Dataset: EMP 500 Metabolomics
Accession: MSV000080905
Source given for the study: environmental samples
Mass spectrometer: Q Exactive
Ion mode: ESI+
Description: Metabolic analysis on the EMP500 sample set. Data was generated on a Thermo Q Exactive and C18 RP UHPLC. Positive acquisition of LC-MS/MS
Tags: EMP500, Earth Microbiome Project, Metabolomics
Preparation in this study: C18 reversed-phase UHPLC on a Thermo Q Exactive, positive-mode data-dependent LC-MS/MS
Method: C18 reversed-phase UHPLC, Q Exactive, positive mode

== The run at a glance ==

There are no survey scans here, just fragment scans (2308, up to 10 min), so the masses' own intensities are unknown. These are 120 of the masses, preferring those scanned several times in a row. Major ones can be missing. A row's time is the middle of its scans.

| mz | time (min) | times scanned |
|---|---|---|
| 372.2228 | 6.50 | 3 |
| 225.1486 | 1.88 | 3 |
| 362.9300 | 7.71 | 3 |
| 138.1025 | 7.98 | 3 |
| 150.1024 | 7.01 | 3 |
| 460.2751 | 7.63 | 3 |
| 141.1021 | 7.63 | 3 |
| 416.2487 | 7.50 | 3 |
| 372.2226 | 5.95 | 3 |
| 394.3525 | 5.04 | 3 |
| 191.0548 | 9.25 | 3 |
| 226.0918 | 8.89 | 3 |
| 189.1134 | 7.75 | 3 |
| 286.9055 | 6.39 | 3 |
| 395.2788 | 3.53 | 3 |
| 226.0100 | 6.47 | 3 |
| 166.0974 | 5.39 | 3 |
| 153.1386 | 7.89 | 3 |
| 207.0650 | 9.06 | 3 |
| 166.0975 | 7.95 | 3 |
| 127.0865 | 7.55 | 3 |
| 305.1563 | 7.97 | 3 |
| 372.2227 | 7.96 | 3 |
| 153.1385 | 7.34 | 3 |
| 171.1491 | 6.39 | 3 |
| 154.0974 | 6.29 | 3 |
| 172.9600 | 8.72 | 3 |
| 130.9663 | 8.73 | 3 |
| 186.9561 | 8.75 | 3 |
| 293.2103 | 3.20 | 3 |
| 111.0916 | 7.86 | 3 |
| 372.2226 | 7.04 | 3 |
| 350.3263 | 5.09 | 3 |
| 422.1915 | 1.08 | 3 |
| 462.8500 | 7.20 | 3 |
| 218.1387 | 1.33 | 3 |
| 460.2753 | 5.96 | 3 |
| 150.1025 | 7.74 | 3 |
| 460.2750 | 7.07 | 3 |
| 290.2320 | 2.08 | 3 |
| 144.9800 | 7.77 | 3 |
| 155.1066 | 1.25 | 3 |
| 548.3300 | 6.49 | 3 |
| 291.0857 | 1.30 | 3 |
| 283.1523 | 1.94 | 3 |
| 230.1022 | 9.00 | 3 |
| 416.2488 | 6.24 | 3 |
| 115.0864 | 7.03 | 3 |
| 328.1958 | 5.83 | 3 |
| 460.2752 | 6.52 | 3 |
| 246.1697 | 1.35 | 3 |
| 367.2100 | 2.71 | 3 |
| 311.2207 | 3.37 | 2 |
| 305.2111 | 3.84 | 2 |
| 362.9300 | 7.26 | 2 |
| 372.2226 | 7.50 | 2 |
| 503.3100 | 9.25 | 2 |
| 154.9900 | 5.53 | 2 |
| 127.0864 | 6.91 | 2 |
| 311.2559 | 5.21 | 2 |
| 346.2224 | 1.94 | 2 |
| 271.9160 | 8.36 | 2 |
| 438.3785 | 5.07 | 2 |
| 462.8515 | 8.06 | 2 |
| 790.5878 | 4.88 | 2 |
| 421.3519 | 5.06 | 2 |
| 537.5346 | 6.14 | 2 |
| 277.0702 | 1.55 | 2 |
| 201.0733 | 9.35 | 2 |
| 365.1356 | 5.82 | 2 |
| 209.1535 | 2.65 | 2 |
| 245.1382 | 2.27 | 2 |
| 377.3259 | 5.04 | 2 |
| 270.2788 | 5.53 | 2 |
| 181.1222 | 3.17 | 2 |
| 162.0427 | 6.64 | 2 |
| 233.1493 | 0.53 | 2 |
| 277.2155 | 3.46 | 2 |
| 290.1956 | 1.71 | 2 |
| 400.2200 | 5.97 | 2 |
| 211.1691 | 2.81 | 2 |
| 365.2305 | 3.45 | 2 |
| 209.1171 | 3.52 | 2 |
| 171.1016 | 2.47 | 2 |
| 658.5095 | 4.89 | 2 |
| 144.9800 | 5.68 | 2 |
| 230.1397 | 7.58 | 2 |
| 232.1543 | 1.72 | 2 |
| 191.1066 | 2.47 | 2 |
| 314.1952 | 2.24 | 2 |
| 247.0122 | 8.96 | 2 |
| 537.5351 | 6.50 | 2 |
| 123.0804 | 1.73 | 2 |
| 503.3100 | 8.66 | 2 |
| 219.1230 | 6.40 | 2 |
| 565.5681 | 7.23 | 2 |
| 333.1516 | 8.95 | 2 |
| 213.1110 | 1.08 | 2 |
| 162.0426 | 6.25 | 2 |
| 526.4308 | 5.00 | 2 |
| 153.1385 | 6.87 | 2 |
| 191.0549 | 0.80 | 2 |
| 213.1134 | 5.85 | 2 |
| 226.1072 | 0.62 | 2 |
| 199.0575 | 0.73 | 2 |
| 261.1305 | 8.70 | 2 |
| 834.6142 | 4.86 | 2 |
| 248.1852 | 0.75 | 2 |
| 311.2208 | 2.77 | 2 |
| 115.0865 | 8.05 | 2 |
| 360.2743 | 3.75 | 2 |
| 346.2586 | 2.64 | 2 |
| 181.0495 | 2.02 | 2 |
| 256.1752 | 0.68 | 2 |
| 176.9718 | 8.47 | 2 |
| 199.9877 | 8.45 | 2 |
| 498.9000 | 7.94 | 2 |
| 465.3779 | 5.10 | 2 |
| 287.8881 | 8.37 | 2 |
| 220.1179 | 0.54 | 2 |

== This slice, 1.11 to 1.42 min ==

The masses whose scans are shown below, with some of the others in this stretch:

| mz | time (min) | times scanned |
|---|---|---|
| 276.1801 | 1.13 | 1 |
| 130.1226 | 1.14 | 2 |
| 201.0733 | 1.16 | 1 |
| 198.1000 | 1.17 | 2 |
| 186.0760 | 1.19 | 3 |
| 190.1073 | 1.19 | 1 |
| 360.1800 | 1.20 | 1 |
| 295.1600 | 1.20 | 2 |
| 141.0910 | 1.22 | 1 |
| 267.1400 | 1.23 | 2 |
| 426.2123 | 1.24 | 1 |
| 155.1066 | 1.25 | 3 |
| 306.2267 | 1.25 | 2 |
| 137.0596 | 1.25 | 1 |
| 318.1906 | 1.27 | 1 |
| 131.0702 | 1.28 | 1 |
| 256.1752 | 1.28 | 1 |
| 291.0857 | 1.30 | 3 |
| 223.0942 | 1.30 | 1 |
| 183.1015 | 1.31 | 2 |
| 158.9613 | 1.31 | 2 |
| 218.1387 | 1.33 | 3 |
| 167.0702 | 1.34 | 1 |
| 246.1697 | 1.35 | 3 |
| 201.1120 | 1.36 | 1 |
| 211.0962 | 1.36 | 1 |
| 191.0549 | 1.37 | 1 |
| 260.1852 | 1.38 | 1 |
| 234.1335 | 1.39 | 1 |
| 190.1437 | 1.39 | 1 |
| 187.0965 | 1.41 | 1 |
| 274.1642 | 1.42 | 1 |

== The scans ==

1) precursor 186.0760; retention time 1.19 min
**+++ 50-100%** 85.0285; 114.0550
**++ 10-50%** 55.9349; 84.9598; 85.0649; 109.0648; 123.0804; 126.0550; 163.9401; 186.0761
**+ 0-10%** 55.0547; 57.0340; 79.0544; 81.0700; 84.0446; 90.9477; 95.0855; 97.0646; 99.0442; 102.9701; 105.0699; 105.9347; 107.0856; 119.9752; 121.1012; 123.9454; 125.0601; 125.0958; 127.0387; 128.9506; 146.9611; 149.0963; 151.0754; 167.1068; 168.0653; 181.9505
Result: Best ion formula, uncertain: C8H12NO4+.
Peak formulas, by exact mass:
  m/z 186.0761 precursor
  m/z 127.0387 C6H7O3+ (loss of C2H5NO)
  m/z 126.0550 C6H8NO2+ (loss of C2H4O2)
  m/z 125.0601 C7H9O2+ (loss of CH3NO2)
  m/z 114.0550 C5H8NO2+ (loss of C3H4O2)
  m/z 109.0648 C7H9O+ (loss of CH3NO3)
  m/z 99.0442 C5H7O2+ (loss of C3H5NO2)
  m/z 97.0646 C6H9O+ (loss of C2H3NO3)
  m/z 95.0855 C7H11+ (loss of CHNO4)
  m/z 85.0649 C5H9O+
  m/z 85.0285 C4H5O2+
  m/z 84.0446 C4H6NO+
  m/z 81.0700 C6H9+
  m/z 79.0544 C6H7+
  m/z 57.0340 C3H5O+

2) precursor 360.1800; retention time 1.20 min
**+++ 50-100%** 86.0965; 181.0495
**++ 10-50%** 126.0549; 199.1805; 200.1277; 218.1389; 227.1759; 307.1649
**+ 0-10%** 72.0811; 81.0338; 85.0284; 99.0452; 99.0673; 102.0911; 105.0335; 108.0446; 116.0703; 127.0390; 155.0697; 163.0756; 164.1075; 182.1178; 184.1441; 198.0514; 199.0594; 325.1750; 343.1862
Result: Best ion formula, uncertain: C20H26NO5+.
Peak formulas, by exact mass:
  m/z 218.1389 C10H20NO4+
  m/z 200.1277 C10H18NO3+
  m/z 182.1178 C10H16NO2+
  m/z 181.0495 C9H9O4+
  m/z 163.0756 C10H11O2+
  m/z 127.0390 C6H7O3+
  m/z 126.0549 C6H8NO2+
  m/z 108.0446 C6H6NO+
  m/z 86.0965 C5H12N+
  m/z 81.0338 C5H5O+
  m/z 72.0811 C4H10N+

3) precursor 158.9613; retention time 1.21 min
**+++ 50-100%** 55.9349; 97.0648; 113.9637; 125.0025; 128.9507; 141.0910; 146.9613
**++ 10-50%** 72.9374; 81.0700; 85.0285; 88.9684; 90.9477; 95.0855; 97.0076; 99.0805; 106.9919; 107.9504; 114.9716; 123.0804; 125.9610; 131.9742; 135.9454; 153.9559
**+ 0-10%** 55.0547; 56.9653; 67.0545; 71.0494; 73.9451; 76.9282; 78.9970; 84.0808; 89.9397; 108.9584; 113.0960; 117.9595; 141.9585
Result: Likely salt cluster ion.

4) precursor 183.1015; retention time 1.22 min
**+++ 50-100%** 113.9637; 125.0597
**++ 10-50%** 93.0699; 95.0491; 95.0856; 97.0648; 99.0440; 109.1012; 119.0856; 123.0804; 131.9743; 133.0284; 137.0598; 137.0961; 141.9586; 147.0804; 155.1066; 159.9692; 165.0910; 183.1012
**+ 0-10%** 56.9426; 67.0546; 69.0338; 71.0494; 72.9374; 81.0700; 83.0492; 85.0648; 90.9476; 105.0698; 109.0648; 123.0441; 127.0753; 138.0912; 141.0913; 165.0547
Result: C10H15O3+; most likely C10H14O3 as [M+H]+. No structure assigned.
Peak formulas, by exact mass:
  m/z 183.1012 precursor
  m/z 165.0910 C10H13O2+ (loss of H2O)
  m/z 155.1066 C9H15O2+ (loss of CO)
  m/z 147.0804 C10H11O+ (loss of 2 H2O)
  m/z 141.0913 C8H13O2+ (loss of C2H2O)
  m/z 137.0961 C9H13O+ (loss of CH2O2)
  m/z 137.0598 C8H9O2+ (loss of C2H6O)
  m/z 127.0753 C7H11O2+ (loss of C3H4O)
  m/z 125.0597 C7H9O2+ (loss of C3H6O)
  m/z 123.0804 C8H11O+ (loss of C2H4O2)
  m/z 123.0441 C7H7O2+ (loss of C3H8O)
  m/z 119.0856 C9H11+ (loss of CH2O2 + H2O)
  m/z 109.1012 C8H13+ (loss of C2H2O3)
  m/z 109.0648 C7H9O+ (loss of C3H6O2)
  m/z 99.0440 C5H7O2+ (loss of C5H8O)
  m/z 97.0648 C6H9O+ (loss of C4H6O2)
  m/z 95.0856 C7H11+ (loss of C3H4O3)
  m/z 95.0491 C6H7O+ (loss of C4H8O2)
  m/z 93.0699 C7H9+ (loss of C3H6O3)
  m/z 81.0700 C6H9+
  m/z 71.0494 C4H7O+
  m/z 67.0546 C5H7+

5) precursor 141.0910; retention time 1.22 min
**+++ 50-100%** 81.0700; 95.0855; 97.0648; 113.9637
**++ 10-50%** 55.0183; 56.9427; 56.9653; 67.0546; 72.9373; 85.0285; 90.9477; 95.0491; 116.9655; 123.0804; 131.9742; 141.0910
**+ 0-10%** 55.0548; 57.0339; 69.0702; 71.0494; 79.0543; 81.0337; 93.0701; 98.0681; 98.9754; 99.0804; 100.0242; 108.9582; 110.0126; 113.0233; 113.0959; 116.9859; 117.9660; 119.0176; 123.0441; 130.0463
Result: C8H13O2+; most likely C8H12O2 as [M+H]+. No structure assigned.
Peak formulas, by exact mass:
  m/z 141.0910 precursor
  m/z 123.0804 C8H11O+ (loss of H2O)
  m/z 113.0959 C7H13O+ (loss of CO)
  m/z 99.0804 C6H11O+ (loss of C2H2O)
  m/z 97.0648 C6H9O+ (loss of C2H4O)
  m/z 95.0855 C7H11+ (loss of CH2O2)
  m/z 95.0491 C6H7O+ (loss of C2H6O)
  m/z 85.0285 C4H5O2+ (loss of C4H8)
  m/z 81.0700 C6H9+ (loss of C2H4O2)
  m/z 79.0543 C6H7+ (loss of C2H6O2)
  m/z 71.0494 C4H7O+ (loss of C4H6O)
  m/z 67.0546 C5H7+ (loss of C3H6O2)
  m/z 57.0339 C3H5O+ (loss of C5H8O)
  m/z 55.0548 C4H7+ (loss of C4H6O2)
  m/z 55.0183 C3H3O+ (loss of C5H10O)

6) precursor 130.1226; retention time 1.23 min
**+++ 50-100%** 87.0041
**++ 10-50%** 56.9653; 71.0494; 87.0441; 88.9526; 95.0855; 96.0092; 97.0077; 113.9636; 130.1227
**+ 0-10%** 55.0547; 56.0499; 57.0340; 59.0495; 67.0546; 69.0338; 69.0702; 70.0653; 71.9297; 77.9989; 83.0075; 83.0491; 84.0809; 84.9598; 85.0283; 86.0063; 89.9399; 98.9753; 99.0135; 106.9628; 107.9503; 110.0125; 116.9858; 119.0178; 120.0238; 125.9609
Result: Composition C7H16NO+; not identified further. Some main peaks are unassigned, so the spectrum may be mixed.

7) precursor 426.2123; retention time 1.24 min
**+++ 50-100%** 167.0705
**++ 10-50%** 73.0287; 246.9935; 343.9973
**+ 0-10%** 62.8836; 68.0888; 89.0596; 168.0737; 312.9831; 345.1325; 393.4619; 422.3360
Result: C21H32NO8+; most likely C21H28O8 as [M+NH4]+. No structure assigned.
Peak formulas, by exact mass:
  m/z 345.1325 C19H21O6+
  m/z 167.0705 C9H11O3+
  m/z 89.0596 C4H9O2+
  m/z 73.0287 C3H5O2+

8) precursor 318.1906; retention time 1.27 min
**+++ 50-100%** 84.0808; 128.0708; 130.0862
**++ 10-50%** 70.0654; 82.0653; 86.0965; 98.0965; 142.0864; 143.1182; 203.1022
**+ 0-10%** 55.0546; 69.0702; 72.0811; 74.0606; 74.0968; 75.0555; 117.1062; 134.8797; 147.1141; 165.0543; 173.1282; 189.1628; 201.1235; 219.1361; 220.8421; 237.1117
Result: Best ion formula, uncertain: C15H28NO6+. A better scan would help confirm this.
Peak formulas, by exact mass:
  m/z 237.1117 C13H17O4+
  m/z 189.1628 C14H21+
  m/z 165.0543 C9H9O3+
  m/z 142.0864 C7H12NO2+
  m/z 130.0862 C6H12NO2+
  m/z 128.0708 C6H10NO2+
  m/z 98.0965 C6H12N+
  m/z 86.0965 C5H12N+
  m/z 84.0808 C5H10N+
  m/z 82.0653 C5H8N+
  m/z 74.0968 C4H12N+
  m/z 74.0606 C3H8NO+
  m/z 72.0811 C4H10N+
  m/z 70.0654 C4H8N+
  m/z 69.0702 C5H9+
  m/z 55.0546 C4H7+

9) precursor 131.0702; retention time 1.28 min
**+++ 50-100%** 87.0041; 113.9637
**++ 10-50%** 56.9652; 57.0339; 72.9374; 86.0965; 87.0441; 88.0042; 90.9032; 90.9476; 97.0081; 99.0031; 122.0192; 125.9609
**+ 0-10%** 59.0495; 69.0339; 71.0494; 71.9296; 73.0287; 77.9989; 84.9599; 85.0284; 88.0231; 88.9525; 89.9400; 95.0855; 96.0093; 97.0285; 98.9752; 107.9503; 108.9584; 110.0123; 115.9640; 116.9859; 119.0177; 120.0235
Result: Small ions: 87.0441 C4H7O2+, 85.0284 C4H5O2+, 69.0339 C4H5O+, 59.0495 C3H7O+, 57.0339 C3H5O+. No formula scored well. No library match.

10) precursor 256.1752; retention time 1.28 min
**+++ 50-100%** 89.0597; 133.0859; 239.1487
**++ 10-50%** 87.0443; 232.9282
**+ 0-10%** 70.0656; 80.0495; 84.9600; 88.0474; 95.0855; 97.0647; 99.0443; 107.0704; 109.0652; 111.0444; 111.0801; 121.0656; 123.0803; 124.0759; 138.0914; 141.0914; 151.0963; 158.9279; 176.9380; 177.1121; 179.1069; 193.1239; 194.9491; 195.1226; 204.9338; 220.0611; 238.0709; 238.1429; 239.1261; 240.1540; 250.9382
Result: [M+NH4]+ of C10H22O6, probably pentaethylene glycol, OCCOCCOCCOCCOCCO. Likely class: Organooxygen compounds.
Chance of each structure for C10H22O6 [M+NH4]+:
  pentaethylene glycol, OCCOCCOCCOCCOCCO, p=0.88
  none of these, p=0.12
Peak formulas, by exact mass:
  m/z 239.1487 C10H23O6+ (loss of NH3)
  m/z 177.1121 C8H17O4+ (*CCOCCOCCOCCO)
  m/z 151.0963 C6H15O4+ (*OCCOCCOCCO)
  m/z 133.0859 C6H13O3+ (*CCOCCOCCO)
  m/z 99.0443 C5H7O2+
  m/z 89.0597 C4H9O2+ (*CCOCCO)
  m/z 87.0443 C4H7O2+

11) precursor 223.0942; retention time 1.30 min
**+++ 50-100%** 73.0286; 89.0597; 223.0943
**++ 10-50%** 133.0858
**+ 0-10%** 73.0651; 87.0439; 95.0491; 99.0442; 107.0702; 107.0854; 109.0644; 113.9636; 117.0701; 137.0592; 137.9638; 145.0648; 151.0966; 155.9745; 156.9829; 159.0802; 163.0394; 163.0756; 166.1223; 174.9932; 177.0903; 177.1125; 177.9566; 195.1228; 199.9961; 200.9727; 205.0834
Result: Best ion formula, uncertain: C10H16NaO4+. Another ion of the same compound would help confirm this.
Peak formulas, by exact mass:
  m/z 223.0943 precursor
  m/z 133.0858 C6H13O3+ (loss of C4H3NaO)
  m/z 89.0597 C4H9O2+
  m/z 73.0286 C3H5O2+

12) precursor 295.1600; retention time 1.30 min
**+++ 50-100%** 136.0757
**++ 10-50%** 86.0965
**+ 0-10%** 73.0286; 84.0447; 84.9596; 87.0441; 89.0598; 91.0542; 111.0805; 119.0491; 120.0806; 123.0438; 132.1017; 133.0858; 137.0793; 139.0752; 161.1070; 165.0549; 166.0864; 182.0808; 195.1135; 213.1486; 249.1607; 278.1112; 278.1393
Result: Small ions: 120.0806 C8H10N+, 86.0965 C5H12N+, 73.0286 C3H5O2+. Often a marker: 86.0965 (leucine or isoleucine immonium); isomers are possible. No formula scored well. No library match.

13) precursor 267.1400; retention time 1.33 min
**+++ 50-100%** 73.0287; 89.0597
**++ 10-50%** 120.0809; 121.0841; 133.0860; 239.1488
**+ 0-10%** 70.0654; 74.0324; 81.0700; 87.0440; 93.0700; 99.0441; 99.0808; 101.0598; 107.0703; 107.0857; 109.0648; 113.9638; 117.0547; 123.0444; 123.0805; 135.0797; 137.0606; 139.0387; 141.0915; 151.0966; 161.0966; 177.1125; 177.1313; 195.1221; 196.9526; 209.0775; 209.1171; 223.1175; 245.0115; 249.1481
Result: Small ions: 89.0597 C4H9O2+, 73.0287 C3H5O2+. Often a marker: 89.0597 (polyethylene glycol unit); isomers are possible. No formula scored well. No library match.

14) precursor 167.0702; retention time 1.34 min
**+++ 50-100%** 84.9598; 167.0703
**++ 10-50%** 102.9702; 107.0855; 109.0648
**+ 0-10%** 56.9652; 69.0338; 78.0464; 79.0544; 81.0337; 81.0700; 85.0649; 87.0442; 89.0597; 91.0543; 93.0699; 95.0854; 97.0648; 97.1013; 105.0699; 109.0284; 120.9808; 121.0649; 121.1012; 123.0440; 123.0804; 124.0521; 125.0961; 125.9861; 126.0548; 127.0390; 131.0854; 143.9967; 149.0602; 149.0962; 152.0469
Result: C9H11O3+; most likely C9H10O3 as [M+H]+. No structure assigned. Some main peaks are unassigned, so the spectrum may be mixed.

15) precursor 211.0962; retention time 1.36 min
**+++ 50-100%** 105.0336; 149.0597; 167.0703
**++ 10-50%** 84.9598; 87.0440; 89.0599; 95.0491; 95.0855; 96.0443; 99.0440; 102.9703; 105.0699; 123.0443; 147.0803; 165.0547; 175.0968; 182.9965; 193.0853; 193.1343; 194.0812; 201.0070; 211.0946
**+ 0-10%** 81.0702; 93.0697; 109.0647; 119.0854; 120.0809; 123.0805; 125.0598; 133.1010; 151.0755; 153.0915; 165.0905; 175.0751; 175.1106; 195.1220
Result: C11H15O4+; most likely C11H14O4 as [M+H]+. No structure assigned. A better scan would help confirm this.
Chance of each structure for C11H14O4 [M+H]+:
  2-(2-Hydroxyethoxy)ethyl benzoate, O=C(OCCOCCO)c1ccccc1, p=0.16
  none of these, p=0.84
Peak formulas, by exact mass:
  m/z 211.0946 precursor
  m/z 193.0853 C11H13O3+ (loss of H2O)
  m/z 175.0751 C11H11O2+ (loss of 2 H2O)
  m/z 167.0703 C9H11O3+ (loss of C2H4O)
  m/z 165.0905 C10H13O2+ (loss of CH2O2)
  m/z 165.0547 C9H9O3+ (loss of C2H6O)
  m/z 153.0915 C9H13O2+ (loss of C2H2O2)
  m/z 151.0755 C9H11O2+ (loss of C2H4O2)
  m/z 149.0597 C9H9O2+ (loss of C2H6O2)
  m/z 147.0803 C10H11O+ (loss of CH2O2 + H2O)
  m/z 133.1010 C10H13+ (loss of CH2O4)
  m/z 125.0598 C7H9O2+ (loss of C4H6O2)
  m/z 123.0805 C8H11O+ (loss of C3H4O3)
  m/z 123.0443 C7H7O2+ (loss of C4H8O2)
  m/z 119.0854 C9H11+ (loss of C2H4O4)
  m/z 109.0647 C7H9O+
  m/z 105.0699 C8H9+
  m/z 105.0336 C7H5O+
  m/z 99.0440 C5H7O2+
  m/z 95.0855 C7H11+
  m/z 95.0491 C6H7O+
  m/z 93.0697 C7H9+
  m/z 89.0599 C4H9O2+
  m/z 87.0440 C4H7O2+
  m/z 81.0702 C6H9+

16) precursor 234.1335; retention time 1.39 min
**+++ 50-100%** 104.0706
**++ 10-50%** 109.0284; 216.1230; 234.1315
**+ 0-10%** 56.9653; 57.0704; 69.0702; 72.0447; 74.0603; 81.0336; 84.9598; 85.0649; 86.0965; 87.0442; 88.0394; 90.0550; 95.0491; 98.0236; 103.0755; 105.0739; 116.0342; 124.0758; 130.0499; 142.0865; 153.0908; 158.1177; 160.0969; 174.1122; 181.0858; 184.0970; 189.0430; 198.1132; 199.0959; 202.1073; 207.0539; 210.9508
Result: [M+H]+ of C10H19NO5; a weak lead is Methyl pantothenate, COC(=O)CCNC(=O)C(O)C(C)(C)CO or something close to it. Likely class: Carboxylic acids and derivatives.
Chance of each structure for C10H19NO5 [M+H]+:
  Methyl pantothenate, COC(=O)CCNC(=O)C(O)C(C)(C)CO, p=0.41
  none of these, p=0.59
Peak formulas, by exact mass:
  m/z 234.1315 precursor
  m/z 216.1230 C10H18NO4+ (loss of H2O)
  m/z 202.1073 C9H16NO4+ (loss of CH4O)
  m/z 199.0959 C10H15O4+ (loss of H2O + NH3)
  m/z 198.1132 C10H16NO3+ (loss of 2 H2O)
  m/z 184.0970 C9H14NO3+
  m/z 130.0499 C5H8NO3+
  m/z 124.0758 C7H10NO+
  m/z 109.0284 C6H5O2+
  m/z 104.0706 C4H10NO2+
  m/z 103.0755 C5H11O2+
  m/z 90.0550 C3H8NO2+
  m/z 88.0394 C3H6NO2+
  m/z 87.0442 C4H7O2+
  m/z 86.0965 C5H12N+
  m/z 85.0649 C5H9O+
  m/z 72.0447 C3H6NO+

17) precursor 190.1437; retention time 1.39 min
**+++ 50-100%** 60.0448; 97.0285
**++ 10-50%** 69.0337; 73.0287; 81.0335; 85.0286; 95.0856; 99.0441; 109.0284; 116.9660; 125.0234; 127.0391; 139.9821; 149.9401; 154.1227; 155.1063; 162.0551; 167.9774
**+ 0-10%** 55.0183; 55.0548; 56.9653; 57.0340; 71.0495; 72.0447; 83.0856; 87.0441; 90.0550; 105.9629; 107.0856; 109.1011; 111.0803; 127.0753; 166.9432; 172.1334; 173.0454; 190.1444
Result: C9H20NO3+; most likely C9H19NO3 as [M+H]+. No structure assigned.
Peak formulas, by exact mass:
  m/z 190.1444 precursor
  m/z 172.1334 C9H18NO2+ (loss of H2O)
  m/z 155.1063 C9H15O2+ (loss of H2O + NH3)
  m/z 154.1227 C9H16NO+ (loss of 2 H2O)
  m/z 127.0753 C7H11O2+
  m/z 99.0441 C5H7O2+
  m/z 97.0285 C5H5O2+
  m/z 95.0856 C7H11+
  m/z 90.0550 C3H8NO2+
  m/z 87.0441 C4H7O2+
  m/z 85.0286 C4H5O2+
  m/z 83.0856 C6H11+
  m/z 81.0335 C5H5O+
  m/z 73.0287 C3H5O2+
  m/z 72.0447 C3H6NO+
  m/z 71.0495 C4H7O+
  m/z 69.0337 C4H5O+
  m/z 60.0448 C2H6NO+
  m/z 57.0340 C3H5O+
  m/z 55.0183 C3H3O+

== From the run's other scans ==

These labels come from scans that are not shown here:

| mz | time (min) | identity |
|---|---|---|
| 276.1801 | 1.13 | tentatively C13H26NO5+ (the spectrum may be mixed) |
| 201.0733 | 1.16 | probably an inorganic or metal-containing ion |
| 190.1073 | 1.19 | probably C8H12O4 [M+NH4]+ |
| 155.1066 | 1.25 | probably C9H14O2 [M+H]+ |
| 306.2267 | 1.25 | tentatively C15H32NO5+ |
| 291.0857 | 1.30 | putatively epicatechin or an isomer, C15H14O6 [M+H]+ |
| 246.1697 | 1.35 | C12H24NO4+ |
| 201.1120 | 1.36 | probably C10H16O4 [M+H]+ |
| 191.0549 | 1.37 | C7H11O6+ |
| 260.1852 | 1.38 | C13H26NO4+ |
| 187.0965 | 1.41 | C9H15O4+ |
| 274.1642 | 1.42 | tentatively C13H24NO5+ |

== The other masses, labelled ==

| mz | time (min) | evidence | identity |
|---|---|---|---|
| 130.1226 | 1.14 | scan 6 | probably C7H16NO+ (the spectrum may be mixed) |
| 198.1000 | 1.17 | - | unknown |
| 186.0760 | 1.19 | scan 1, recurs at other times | tentatively C8H12NO4+ (perhaps background, or a peak's tail) |
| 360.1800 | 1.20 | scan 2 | tentatively C20H26NO5+ |
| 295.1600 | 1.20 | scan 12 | unknown |
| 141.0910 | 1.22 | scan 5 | probably C8H12O2 [M+H]+ |
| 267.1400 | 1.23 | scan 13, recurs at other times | unknown (perhaps background, or a peak's tail) |
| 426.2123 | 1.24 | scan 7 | probably C21H28O8 [M+NH4]+ |
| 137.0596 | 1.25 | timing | probably [M+H-2H2O]+ of the molecule that gives 190.1073 (C8H12O4) |
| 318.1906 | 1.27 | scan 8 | tentatively C15H28NO6+ |
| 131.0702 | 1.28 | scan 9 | unknown |
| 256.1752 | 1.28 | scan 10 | likely pentaethylene glycol, C10H22O6 [M+NH4]+, usually a lab contaminant |
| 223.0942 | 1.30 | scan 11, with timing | probably [M+Na]+ of the molecule that gives 201.1120 (C10H16O4) |
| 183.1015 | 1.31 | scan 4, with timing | probably [M+H-H2O]+ of the molecule that gives 201.1120 (C10H16O4) |
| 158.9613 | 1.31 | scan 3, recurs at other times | probably a salt cluster ion (perhaps background, or a peak's tail) |
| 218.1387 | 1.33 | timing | probably [M+NH4]+ of the molecule that gives 201.1120 (C10H16O4) |
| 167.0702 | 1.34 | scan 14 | probably C9H10O3 [M+H]+ (the spectrum may be mixed) |
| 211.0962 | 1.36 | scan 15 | probably C11H14O4 [M+H]+ |
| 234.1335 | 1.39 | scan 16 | tentatively Methyl pantothenate or an isomer, C10H19NO5 [M+H]+ |
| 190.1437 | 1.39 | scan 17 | probably C9H19NO3 [M+H]+ |

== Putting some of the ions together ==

- At 1.19 min, 2 masses probably come from one molecule, C8H12O4: 190.1073 [M+NH4]+ and 137.0596 [M+H-2H2O]+.
- At 1.36 min, 4 masses probably come from one molecule, C10H16O4: 201.1120 [M+H]+, 223.0942 [M+Na]+, 218.1387 [M+NH4]+ and 183.1015 [M+H-H2O]+.